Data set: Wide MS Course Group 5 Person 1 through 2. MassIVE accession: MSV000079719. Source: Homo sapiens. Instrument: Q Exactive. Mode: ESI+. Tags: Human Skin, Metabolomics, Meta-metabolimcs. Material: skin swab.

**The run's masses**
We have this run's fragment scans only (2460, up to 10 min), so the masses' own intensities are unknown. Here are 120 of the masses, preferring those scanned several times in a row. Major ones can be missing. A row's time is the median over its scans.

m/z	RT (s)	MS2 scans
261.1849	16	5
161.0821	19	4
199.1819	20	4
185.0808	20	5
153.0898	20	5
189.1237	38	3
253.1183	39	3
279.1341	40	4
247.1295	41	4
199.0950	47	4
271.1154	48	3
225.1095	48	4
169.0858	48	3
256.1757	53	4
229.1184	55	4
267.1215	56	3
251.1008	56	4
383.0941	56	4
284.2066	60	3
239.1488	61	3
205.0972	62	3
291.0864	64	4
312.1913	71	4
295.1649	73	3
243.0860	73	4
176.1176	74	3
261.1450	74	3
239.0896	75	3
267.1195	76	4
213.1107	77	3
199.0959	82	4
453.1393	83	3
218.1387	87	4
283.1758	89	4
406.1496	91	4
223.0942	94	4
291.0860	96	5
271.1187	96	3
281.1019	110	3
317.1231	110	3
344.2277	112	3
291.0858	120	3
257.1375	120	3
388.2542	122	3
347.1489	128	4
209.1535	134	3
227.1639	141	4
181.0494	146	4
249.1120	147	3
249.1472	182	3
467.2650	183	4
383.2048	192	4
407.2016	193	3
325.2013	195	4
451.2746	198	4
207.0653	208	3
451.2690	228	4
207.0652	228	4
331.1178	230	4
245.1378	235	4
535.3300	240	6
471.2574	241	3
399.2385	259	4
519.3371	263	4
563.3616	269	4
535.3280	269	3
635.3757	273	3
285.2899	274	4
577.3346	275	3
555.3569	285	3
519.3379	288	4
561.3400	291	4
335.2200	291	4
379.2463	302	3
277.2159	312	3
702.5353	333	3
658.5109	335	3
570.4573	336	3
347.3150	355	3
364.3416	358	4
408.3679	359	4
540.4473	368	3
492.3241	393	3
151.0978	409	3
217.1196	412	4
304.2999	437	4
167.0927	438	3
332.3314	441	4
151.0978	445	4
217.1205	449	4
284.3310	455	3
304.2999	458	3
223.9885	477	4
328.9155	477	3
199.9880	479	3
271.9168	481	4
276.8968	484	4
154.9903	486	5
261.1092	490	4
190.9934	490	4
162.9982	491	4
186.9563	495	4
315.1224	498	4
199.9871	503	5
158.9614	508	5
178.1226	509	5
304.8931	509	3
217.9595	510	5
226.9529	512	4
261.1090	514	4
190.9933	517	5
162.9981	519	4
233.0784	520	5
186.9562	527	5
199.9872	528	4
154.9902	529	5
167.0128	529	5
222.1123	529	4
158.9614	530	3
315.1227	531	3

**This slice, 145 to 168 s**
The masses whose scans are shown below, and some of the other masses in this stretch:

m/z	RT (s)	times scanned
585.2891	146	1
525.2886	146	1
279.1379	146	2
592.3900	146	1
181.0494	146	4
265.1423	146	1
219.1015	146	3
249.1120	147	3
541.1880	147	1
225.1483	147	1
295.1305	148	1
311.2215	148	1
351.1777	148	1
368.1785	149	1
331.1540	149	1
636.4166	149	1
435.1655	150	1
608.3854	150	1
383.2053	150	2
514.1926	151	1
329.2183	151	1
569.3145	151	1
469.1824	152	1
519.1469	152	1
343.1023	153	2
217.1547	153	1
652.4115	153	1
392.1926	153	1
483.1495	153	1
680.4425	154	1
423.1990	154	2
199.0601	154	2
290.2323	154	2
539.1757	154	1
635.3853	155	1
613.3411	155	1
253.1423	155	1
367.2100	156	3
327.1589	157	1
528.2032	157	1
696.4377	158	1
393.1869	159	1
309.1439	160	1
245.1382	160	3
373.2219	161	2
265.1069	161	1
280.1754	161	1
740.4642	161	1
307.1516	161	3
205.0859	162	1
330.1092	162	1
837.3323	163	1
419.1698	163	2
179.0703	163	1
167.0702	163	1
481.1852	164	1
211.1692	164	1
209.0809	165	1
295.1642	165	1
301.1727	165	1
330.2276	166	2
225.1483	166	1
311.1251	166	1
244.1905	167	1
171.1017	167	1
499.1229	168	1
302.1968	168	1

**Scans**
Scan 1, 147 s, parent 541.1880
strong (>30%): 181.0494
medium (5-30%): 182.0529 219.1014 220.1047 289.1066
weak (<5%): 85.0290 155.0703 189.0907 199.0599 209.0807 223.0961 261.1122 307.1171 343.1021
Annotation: Formula candidates: C20H33N2O15+ 0.20.

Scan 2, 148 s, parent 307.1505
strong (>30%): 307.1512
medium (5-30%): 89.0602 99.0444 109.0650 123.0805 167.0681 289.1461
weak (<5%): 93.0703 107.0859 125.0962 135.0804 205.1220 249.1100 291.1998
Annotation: Likely formula C15H24O5 ([M+Na]+, ion C15H24NaO5+). (p = 0.84).
Assigned peaks: 307.1512 = C15H24NaO5+ (precursor) | 249.1100 = C12H18NaO4+ (loss of C3H6O) | 205.1220 = C13H17O2+ | 167.0681 = C7H12NaO3+ | 135.0804 = C9H11O+ | 125.0962 = C8H13O+ | 109.0650 = C7H9O+ | 107.0859 = C8H11+ | 99.0444 = C5H7O2+ | 93.0703 = C7H9+ | 89.0602 = C4H9O2+

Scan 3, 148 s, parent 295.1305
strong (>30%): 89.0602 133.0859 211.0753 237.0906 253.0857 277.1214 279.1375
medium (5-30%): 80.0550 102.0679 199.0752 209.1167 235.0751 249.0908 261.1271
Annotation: Best ion formula, uncertain: C19H19O3+. The call may need more than this one scan. (p = 0.64).
Assigned peaks: 277.1214 = C19H17O2+ (loss of H2O) | 253.0857 = C16H13O3+ (loss of C3H6) | 249.0908 = C17H13O2+ (loss of C2H6O) | 237.0906 = C16H13O2+ (loss of C3H6O) | 235.0751 = C16H11O2+ (loss of C3H8O) | 211.0753 = C14H11O2+ (loss of C5H8O) | 199.0752 = C13H11O2+ (loss of C6H8O)

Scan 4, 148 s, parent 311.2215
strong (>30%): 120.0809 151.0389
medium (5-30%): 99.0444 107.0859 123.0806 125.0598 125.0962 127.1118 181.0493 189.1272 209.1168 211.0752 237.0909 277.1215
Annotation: Fragments with one fitting formula: 120.0809 C8H10N+, 107.0859 C8H11+, 99.0444 C5H7O2+. Often a marker: 120.0809 (phenylalanine immonium); isomers are possible.

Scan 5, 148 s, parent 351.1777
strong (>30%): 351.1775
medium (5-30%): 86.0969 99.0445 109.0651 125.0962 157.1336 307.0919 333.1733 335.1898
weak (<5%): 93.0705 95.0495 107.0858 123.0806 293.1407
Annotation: Fragments with one fitting formula: 109.0651 C7H9O+, 107.0858 C8H11+, 99.0445 C5H7O2+, 95.0495 C6H7O+, 93.0705 C7H9+, 86.0969 C5H12N+. Often a marker: 86.0969 (leucine or isoleucine immonium); isomers are possible.

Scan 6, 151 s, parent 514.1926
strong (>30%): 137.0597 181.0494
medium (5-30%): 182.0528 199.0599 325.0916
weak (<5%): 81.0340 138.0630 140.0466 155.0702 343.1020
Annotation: [M+NH4]+ of C23H28O12; a weak lead is COc1cc(CO)ccc1OC1OC(COC(=O)c2cc(OC)c(O)c(OC)c2)C(O)C(O)C1O or something close to it. (p = 0.58). Class: Tannins.
Assigned peaks: 343.1020 = C15H19O9+ | 325.0916 = C15H17O8+ | 199.0599 = C9H11O5+ | 181.0494 = C9H9O4+ | 137.0597 = C8H9O2+

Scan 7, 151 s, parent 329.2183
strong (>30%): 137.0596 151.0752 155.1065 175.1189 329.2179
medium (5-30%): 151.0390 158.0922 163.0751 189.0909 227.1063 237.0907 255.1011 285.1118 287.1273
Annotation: Best ion formula, uncertain: C15H29N4O4+. The call may need more than this one scan. (p = 0.50).
Assigned peaks: 329.2179 = C15H29N4O4+ (precursor) | 189.0909 = C12H13O2+ | 175.1189 = C6H15N4O2+ | 163.0751 = C10H11O2+ | 158.0922 = C6H12N3O2+ | 155.1065 = C9H15O2+ | 151.0752 = C9H11O2+ | 151.0390 = C8H7O3+ | 137.0596 = C8H9O2+

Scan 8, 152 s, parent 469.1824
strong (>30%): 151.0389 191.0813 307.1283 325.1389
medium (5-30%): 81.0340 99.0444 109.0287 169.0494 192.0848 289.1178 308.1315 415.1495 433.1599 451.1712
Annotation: Precursor loses H2O to 451.1712, 3 H2O to 415.1495, C6H12O6 to 289.1178. Fragments with one fitting formula: 109.0287 C6H5O2+, 99.0444 C5H7O2+, 81.0340 C5H5O+. Formula candidates: C22H33N2O5S2+ 0.28.

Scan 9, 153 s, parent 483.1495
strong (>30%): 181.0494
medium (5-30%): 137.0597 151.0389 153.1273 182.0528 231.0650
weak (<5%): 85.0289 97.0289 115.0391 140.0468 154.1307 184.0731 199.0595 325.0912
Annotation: Likely formula C22H26O12 ([M+H]+, ion C22H27O12+). (p = 1.00). Class: Tannins.
Structure candidates for C22H26O12 [M+H]+, most likely first: 0.13 COc1cc(OC2OC(COC(=O)c3cc(OC)c(O)c(OC)c3)C(O)C(O)C2O)ccc1O | 0.07 4-Hydroxy-2-methoxyphenol 1-O-(6-O-syringoyl)glucoside, COc1cc(O)ccc1OC1OC(COC(=O)c2cc(OC)c(O)c(OC)c2)C(O)C(O)C1O | 0.80 not listed
Assigned peaks: 231.0650 = C13H11O4+ | 181.0494 = C9H9O4+ | 153.1273 = C10H17O+ | 151.0389 = C8H7O3+ | 137.0597 = C8H9O2+

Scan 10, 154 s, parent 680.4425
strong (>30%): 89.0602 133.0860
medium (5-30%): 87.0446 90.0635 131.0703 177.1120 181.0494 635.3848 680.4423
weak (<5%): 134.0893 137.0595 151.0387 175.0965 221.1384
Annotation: Likely formula C30H62O15 ([M+NH4]+, ion C30H66NO15+). (p = 0.85). Class: Organooxygen compounds.
Structure candidates for C30H62O15 [M+NH4]+, most likely first: 0.43 CCOCCOCCOCCOCCOCCOCCOCCOCCOCCOCCOCCOCCOCCOCCO | 0.17 OCCOCCOCCOCCOCCOCCOCCCCOCCOCCOCCOCCOCCOCCOCCO | 0.40 not listed
Assigned peaks: 680.4423 = C30H66NO15+ (precursor) | 635.3848 = C28H59O15+ (loss of C2H7N) | 181.0494 = C9H9O4+ | 177.1120 = C8H17O4+ | 175.0965 = C8H15O4+ | 137.0595 = C8H9O2+ | 133.0860 = C6H13O3+ | 131.0703 = C6H11O3+ | 89.0602 = C4H9O2+ | 87.0446 = C4H7O2+

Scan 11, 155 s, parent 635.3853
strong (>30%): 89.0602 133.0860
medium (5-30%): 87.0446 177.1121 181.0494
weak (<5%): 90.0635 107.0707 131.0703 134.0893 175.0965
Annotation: Likely HO-PEG14-OH, OCCOCCOCCOCCOCCOCCOCCOCCOCCOCCOCCOCCOCCOCCO (C28H58O15, [M+H]+). (p = 0.83). Class: Organooxygen compounds.
Structure candidates for C28H58O15 [M+H]+, most likely first: 0.83 HO-PEG14-OH, OCCOCCOCCOCCOCCOCCOCCOCCOCCOCCOCCOCCOCCOCCO | 0.17 not listed
Assigned peaks: 181.0494 = C9H9O4+ | 177.1121 = C8H17O4+ from *CCOCCOCCOCCO | 133.0860 = C6H13O3+ from *CCOCCOCCO | 89.0602 = C4H9O2+ from *CCOCCO | 87.0446 = C4H7O2+

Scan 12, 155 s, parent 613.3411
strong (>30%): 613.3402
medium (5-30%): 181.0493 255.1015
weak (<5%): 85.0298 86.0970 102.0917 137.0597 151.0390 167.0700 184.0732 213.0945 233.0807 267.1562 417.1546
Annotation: Likely HO-PEG13-OH, OCCOCCOCCOCCOCCOCCOCCOCCOCCOCCOCCOCCOCCO (C26H54O14, [M+Na]+). This ion alone may not settle the call. (p = 0.74).
Assigned peaks: 613.3402 = C26H54NaO14+ (precursor) | 255.1015 = C16H15O3+ | 233.0807 = C13H13O4+ | 181.0493 = C9H9O4+ | 167.0700 = C9H11O3+ | 151.0390 = C8H7O3+ | 137.0597 = C8H9O2+

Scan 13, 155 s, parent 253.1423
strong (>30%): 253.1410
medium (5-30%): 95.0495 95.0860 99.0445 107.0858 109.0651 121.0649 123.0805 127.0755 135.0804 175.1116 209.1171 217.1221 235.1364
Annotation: Possibly a dimer of the ion at 127.0755. Precursor loses 2 H2O to 217.1221, C6H10O4 to 107.0858. Formula candidates: C14H21O4+ 0.50. Top candidate: [M+H]+ of C14H20O4. If C14H21O4+: fragment formulas: 217.1221 C14H17O2+, 209.1171 C12H17O3+, 175.1116 C12H15O+, 135.0804 C9H11O+, 127.0755 C7H11O2+, 121.0649 C8H9O+, 109.0651 C7H9O+, 107.0858 C8H11+, 99.0445 C5H7O2+, 95.0860 C7H11+, 95.0495 C6H7O+. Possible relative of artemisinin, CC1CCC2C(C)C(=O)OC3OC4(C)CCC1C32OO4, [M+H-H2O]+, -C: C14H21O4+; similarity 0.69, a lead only.

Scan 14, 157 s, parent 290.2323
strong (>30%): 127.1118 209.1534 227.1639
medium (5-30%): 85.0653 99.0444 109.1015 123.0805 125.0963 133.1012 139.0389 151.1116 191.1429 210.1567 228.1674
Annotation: Likely formula C15H28O4 ([M+NH4]+, ion C15H32NO4+). (p = 0.85).
Assigned peaks: 227.1639 = C13H23O3+ | 209.1534 = C13H21O2+ | 191.1429 = C13H19O+ | 151.1116 = C10H15O+ | 133.1012 = C10H13+ | 127.1118 = C8H15O+ | 125.0963 = C8H13O+ | 109.1015 = C8H13+ | 99.0444 = C5H7O2+ | 85.0653 = C5H9O+

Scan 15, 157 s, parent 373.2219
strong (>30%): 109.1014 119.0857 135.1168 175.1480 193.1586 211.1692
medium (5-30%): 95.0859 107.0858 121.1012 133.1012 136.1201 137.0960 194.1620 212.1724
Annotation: Likely formula C19H32O7 ([M+H]+, ion C19H33O7+). (p = 0.98). Class: Fatty Acyls.
Structure candidates for C19H32O7 [M+H]+, most likely first: 0.12 CC1=CC(=O)CC(C)(C)C1CCC(C)OC1OC(CO)C(O)C(O)C1O | 0.88 not listed
Assigned peaks: 211.1692 = C13H23O2+ | 193.1586 = C13H21O+ | 175.1480 = C13H19+ | 137.0960 = C9H13O+ | 135.1168 = C10H15+ | 133.1012 = C10H13+ | 121.1012 = C9H13+ | 119.0857 = C9H11+ | 109.1014 = C8H13+ | 107.0858 = C8H11+ | 95.0859 = C7H11+

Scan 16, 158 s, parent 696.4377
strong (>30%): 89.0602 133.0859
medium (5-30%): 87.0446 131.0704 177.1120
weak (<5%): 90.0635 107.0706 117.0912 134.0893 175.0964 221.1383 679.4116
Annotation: Likely HO-PEG15-OH, OCCOCCOCCOCCOCCOCCOCCOCCOCCOCCOCCOCCOCCOCCOCCO (C30H62O16, [M+NH4]+). (p = 0.89). Class: Organooxygen compounds.
Structure candidates for C30H62O16 [M+NH4]+, most likely first: 0.89 HO-PEG15-OH, OCCOCCOCCOCCOCCOCCOCCOCCOCCOCCOCCOCCOCCOCCOCCO | 0.11 not listed
Assigned peaks: 177.1120 = C8H17O4+ from *CCOCCOCCOCCO | 133.0859 = C6H13O3+ from *CCOCCOCCO | 131.0704 = C6H11O3+ | 89.0602 = C4H9O2+ from *CCOCCO | 87.0446 = C4H7O2+

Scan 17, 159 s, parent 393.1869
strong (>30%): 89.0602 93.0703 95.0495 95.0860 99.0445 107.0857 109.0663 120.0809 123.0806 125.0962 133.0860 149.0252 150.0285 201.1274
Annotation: Fragments with one fitting formula: 120.0809 C8H10N+, 107.0857 C8H11+, 99.0445 C5H7O2+, 95.0860 C7H11+, 95.0495 C6H7O+, 93.0703 C7H9+, 89.0602 C4H9O2+. Often a marker: 120.0809 (phenylalanine immonium), 89.0602 (polyethylene glycol unit); isomers are possible.

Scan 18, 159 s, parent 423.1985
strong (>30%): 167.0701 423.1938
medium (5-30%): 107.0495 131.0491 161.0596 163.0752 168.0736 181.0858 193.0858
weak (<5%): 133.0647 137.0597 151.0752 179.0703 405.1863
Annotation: [M+H]+ of C22H30O8; best candidate, uncertain: 5,5'-Dimethoxysecoisolariciresinol, COc1cc(CC(CO)C(CO)Cc2cc(OC)c(O)c(OC)c2)cc(OC)c1O. (p = 0.55). Class: Dibenzylbutane lignans.
Structure candidates for C22H30O8 [M+H]+, most likely first: 0.55 5,5'-Dimethoxysecoisolariciresinol, COc1cc(CC(CO)C(CO)Cc2cc(OC)c(O)c(OC)c2)cc(OC)c1O | 0.04 COc1cc(CC(O)C(O)CC(O)CCc2cc(OC)c(O)c(OC)c2)ccc1O | 0.41 not listed
Assigned peaks: 193.0858 = C11H13O3+ | 181.0858 = C10H13O3+ | 167.0701 = C9H11O3+ | 163.0752 = C10H11O2+ | 161.0596 = C10H9O2+ | 151.0752 = C9H11O2+ | 137.0597 = C8H9O2+ | 131.0491 = C9H7O+ | 107.0495 = C7H7O+

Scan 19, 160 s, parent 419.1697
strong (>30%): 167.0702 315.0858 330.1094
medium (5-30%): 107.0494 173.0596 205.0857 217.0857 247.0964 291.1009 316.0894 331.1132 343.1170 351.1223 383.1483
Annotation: [M+H]+ of C22H26O8; probably syringaresinol, COc1cc(C2OCC3C(c4cc(OC)c(O)c(OC)c4)OCC23)cc(OC)c1O or a near isomer. (p = 0.80).
Structure candidates for C22H26O8 [M+H]+, most likely first: 0.42 syringaresinol, COc1cc(C2OCC3C(c4cc(OC)c(O)c(OC)c4)OCC23)cc(OC)c1O | 0.58 not listed
Assigned peaks: 383.1483 = C22H23O6+ (loss of 2 H2O) | 351.1223 = C21H19O5+ | 343.1170 = C19H19O6+ (loss of C3H8O2) | 330.1094 = C18H18O6+• | 315.0858 = C17H15O6+ | 291.1009 = C19H15O3+ | 247.0964 = C14H15O4+ | 217.0857 = C13H13O3+ | 205.0857 = C12H13O3+ | 173.0596 = C11H9O2+ | 167.0702 = C9H11O3+ | 107.0494 = C7H7O+

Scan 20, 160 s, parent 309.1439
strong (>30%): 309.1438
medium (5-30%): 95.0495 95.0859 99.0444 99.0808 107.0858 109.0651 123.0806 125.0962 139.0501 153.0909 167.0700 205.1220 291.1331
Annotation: Best ion formula, uncertain: C15H21N2O5+. The call may need more than this one scan. (p = 0.57).
Assigned peaks: 309.1438 = C15H21N2O5+ (precursor) | 291.1331 = C15H19N2O4+ (loss of H2O) | 205.1220 = C13H17O2+ | 167.0700 = C9H11O3+ | 153.0909 = C9H13O2+ | 139.0501 = C6H7N2O2+ | 125.0962 = C8H13O+ | 109.0651 = C7H9O+ | 107.0858 = C8H11+ | 99.0808 = C6H11O+ | 99.0444 = C5H7O2+ | 95.0859 = C7H11+ | 95.0495 = C6H7O+

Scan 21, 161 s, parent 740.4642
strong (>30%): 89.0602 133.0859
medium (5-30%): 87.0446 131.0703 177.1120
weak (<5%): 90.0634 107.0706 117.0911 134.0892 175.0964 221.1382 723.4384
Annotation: Likely HO-PEG16-OH, OCCOCCOCCOCCOCCOCCOCCOCCOCCOCCOCCOCCOCCOCCOCCOCCO (C32H66O17, [M+NH4]+). (p = 0.84). Class: Organooxygen compounds.
Structure candidates for C32H66O17 [M+NH4]+, most likely first: 0.84 HO-PEG16-OH, OCCOCCOCCOCCOCCOCCOCCOCCOCCOCCOCCOCCOCCOCCOCCOCCO | 0.16 not listed
Assigned peaks: 177.1120 = C8H17O4+ from *CCOCCOCCOCCO | 133.0859 = C6H13O3+ from *CCOCCOCCO | 131.0703 = C6H11O3+ | 89.0602 = C4H9O2+ from *CCOCCO | 87.0446 = C4H7O2+

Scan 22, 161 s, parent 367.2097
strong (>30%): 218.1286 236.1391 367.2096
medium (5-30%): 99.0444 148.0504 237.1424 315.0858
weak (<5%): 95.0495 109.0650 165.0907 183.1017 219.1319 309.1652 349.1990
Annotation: Best ion formula, uncertain: C20H31O6+. A better scan would help confirm this.

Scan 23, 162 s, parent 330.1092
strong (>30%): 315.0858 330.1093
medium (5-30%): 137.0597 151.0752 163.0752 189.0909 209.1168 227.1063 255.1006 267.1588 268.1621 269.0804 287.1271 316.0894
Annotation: Reads as metal adduct ion. (p = 0.56)

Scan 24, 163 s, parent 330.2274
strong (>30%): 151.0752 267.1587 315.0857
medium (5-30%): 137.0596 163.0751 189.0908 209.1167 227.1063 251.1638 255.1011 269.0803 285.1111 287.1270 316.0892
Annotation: Likely formula C17H28O5 ([M+NH4]+, ion C17H32NO5+). Much of the strong signal is not assigned to this ion.

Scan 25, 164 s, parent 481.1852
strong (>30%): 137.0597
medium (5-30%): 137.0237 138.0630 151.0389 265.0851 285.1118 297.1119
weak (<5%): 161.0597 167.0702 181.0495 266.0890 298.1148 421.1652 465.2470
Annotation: Likely formula C27H28O8 ([M+H]+, ion C27H29O8+). (p = 0.76).
Assigned peaks: 297.1119 = C18H17O4+ | 285.1118 = C17H17O4+ | 265.0851 = C17H13O3+ | 181.0495 = C9H9O4+ | 151.0389 = C8H7O3+ | 137.0597 = C8H9O2+ | 137.0237 = C7H5O3+

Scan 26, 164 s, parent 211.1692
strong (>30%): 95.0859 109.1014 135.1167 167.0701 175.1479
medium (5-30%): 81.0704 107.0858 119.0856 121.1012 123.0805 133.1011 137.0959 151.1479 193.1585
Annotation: Likely formula C13H22O2 ([M+H]+, ion C13H23O2+). (p = 0.82).
Assigned peaks: 193.1585 = C13H21O+ (loss of H2O) | 175.1479 = C13H19+ (loss of 2 H2O) | 151.1479 = C11H19+ (loss of C2H4O2) | 137.0959 = C9H13O+ (loss of C4H10O) | 135.1167 = C10H15+ (loss of C3H8O2) | 133.1011 = C10H13+ | 121.1012 = C9H13+ (loss of C4H10O2) | 109.1014 = C8H13+ | 107.0858 = C8H11+ | 95.0859 = C7H11+ | 81.0704 = C6H9+

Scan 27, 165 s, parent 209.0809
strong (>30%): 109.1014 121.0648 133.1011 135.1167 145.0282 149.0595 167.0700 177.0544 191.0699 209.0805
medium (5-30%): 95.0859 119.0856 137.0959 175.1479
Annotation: [M+H]+ of C11H12O4; best candidate, uncertain: Sinapaldehyde, COc1cc(C=CC=O)cc(OC)c1O. (p = 0.53).
Structure candidates for C11H12O4 [M+H]+, most likely first: 0.53 Sinapaldehyde, COc1cc(C=CC=O)cc(OC)c1O | 0.47 not listed
Assigned peaks: 209.0805 = C11H13O4+ (precursor) | 191.0699 = C11H11O3+ (loss of H2O) | 177.0544 = C10H9O3+ (loss of CH4O) | 167.0700 = C9H11O3+ (loss of C2H2O) | 149.0595 = C9H9O2+ (loss of C2H4O2) | 145.0282 = C9H5O2+ | 137.0959 = C9H13O+ (loss of C2O3) | 121.0648 = C8H9O+ (loss of C3H4O3) | 119.0856 = C9H11+ (loss of C2H2O4) | 109.1014 = C8H13+ (loss of C3O4) | 95.0859 = C7H11+

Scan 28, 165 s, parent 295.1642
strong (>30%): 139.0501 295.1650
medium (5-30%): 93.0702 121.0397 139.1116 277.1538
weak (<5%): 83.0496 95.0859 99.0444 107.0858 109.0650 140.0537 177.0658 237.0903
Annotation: Likely formula C15H22N2O4 ([M+H]+, ion C15H23N2O4+). (p = 0.75).
Assigned peaks: 295.1650 = C15H23N2O4+ (precursor) | 277.1538 = C15H21N2O3+ (loss of H2O) | 177.0658 = C9H9N2O2+ | 139.1116 = C9H15O+ | 139.0501 = C6H7N2O2+ | 121.0397 = C6H5N2O+ | 109.0650 = C7H9O+ | 107.0858 = C8H11+ | 99.0444 = C5H7O2+ | 95.0859 = C7H11+ | 93.0702 = C7H9+ | 83.0496 = C5H7O+

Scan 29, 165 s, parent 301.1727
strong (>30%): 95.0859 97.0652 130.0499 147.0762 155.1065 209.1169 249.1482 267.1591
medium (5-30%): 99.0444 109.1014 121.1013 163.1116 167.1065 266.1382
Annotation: Fragments with one fitting formula: 147.0762 C5H11N2O3+, 121.1013 C9H13+, 109.1014 C8H13+, 99.0444 C5H7O2+, 97.0652 C6H9O+, 95.0859 C7H11+.

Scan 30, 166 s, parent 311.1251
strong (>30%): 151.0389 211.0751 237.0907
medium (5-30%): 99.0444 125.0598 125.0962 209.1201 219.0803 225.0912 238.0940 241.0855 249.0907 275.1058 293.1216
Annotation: Precursor loses 2 H2O to 275.1058. Fragments with one fitting formula: 99.0444 C5H7O2+.

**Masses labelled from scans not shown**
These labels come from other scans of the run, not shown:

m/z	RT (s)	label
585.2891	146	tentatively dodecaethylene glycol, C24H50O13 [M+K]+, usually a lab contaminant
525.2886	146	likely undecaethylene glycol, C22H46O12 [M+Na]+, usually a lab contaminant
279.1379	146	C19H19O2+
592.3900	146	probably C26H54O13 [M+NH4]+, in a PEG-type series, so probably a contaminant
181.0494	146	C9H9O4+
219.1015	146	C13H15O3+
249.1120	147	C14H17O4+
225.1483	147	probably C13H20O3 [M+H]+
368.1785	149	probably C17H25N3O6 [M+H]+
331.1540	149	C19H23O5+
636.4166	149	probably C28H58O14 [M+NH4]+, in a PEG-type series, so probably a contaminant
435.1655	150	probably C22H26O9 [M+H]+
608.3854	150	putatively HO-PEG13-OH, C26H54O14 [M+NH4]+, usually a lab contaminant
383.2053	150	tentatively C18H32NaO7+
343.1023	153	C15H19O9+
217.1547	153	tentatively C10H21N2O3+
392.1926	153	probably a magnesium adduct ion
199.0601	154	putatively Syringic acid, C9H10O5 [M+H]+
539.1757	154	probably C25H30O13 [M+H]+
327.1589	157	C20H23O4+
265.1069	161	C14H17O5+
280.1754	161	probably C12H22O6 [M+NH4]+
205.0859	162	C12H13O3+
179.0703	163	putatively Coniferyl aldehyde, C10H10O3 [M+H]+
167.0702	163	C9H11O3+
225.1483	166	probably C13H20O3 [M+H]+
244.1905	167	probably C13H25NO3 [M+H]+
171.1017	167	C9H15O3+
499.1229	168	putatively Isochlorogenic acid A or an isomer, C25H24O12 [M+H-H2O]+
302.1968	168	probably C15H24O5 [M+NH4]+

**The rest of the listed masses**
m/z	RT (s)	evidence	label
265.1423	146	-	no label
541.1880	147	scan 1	no label
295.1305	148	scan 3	tentatively C19H19O3+
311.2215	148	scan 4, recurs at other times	no label (perhaps background, or a peak's tail)
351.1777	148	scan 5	no label
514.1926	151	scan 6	tentatively COc1cc(CO)ccc1OC1OC(COC(=O)c2cc(OC)c(O)c(OC)c2)C(O)C(O)C1O or an isomer, C23H28O12 [M+NH4]+
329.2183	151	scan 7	tentatively C15H29N4O4+
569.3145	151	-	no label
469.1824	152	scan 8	no label
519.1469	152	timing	probably [M+Na]+ of the molecule that gives 514.1926 (C23H28O12)
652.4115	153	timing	probably [M+NH4]+ of the molecule that gives 635.3853 (likely HO-PEG14-OH), usually a lab contaminant
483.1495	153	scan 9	probably C22H26O12 [M+H]+
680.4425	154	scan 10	probably C30H62O15 [M+NH4]+, in a PEG-type series, so probably a contaminant
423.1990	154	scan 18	tentatively 5,5'-Dimethoxysecoisolariciresinol, C22H30O8 [M+H]+
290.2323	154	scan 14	probably C15H28O4 [M+NH4]+
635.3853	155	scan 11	likely HO-PEG14-OH, C28H58O15 [M+H]+, usually a lab contaminant
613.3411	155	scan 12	likely HO-PEG13-OH, C26H54O14 [M+Na]+, usually a lab contaminant
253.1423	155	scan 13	no label
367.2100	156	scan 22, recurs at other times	tentatively C20H31O6+ (perhaps background, or a peak's tail)
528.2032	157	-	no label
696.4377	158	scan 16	likely HO-PEG15-OH, C30H62O16 [M+NH4]+, usually a lab contaminant
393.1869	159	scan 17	no label
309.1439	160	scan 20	tentatively C15H21N2O5+
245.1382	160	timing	probably [M+H-H2O]+ of the molecule that gives 280.1754 (C12H22O6)
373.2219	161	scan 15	probably C19H32O7 [M+H]+
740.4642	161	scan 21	likely HO-PEG16-OH, C32H66O17 [M+NH4]+, usually a lab contaminant
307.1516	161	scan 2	probably C15H24O5 [M+Na]+
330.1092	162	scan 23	probably a metal adduct ion
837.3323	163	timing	probably [2M+H]+ of the molecule that gives 419.1698 (likely syringaresinol or an isomer)
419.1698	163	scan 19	likely syringaresinol or an isomer, C22H26O8 [M+H]+
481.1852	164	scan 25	probably C27H28O8 [M+H]+
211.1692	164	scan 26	probably C13H22O2 [M+H]+
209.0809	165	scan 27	tentatively Sinapaldehyde, C11H12O4 [M+H]+
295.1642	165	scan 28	probably C15H22N2O4 [M+H]+
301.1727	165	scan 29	no label
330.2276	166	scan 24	probably C17H28O5 [M+NH4]+ (the spectrum may be mixed)
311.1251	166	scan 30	no label

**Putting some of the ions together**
- At 151 s, 2 masses probably come from one molecule, tentatively COc1cc(CO)ccc1OC1OC(COC(=O)c2cc(OC)c(O)c(OC)c2)C(O)C(O)C1O or an isomer (C23H28O12): 514.1926 [M+NH4]+ and 519.1469 [M+Na]+.
- At 155 s, 2 masses probably come from one molecule, likely HO-PEG14-OH (C28H58O15), usually a lab contaminant: 635.3853 [M+H]+ and 652.4115 [M+NH4]+.
- At 161 s, 2 masses probably come from one molecule, C12H22O6: 280.1754 [M+NH4]+ and 245.1382 [M+H-H2O]+.
- At 163 s, 2 masses probably come from one molecule, likely syringaresinol or an isomer (C22H26O8): 419.1698 [M+H]+ and 837.3323 [2M+H]+.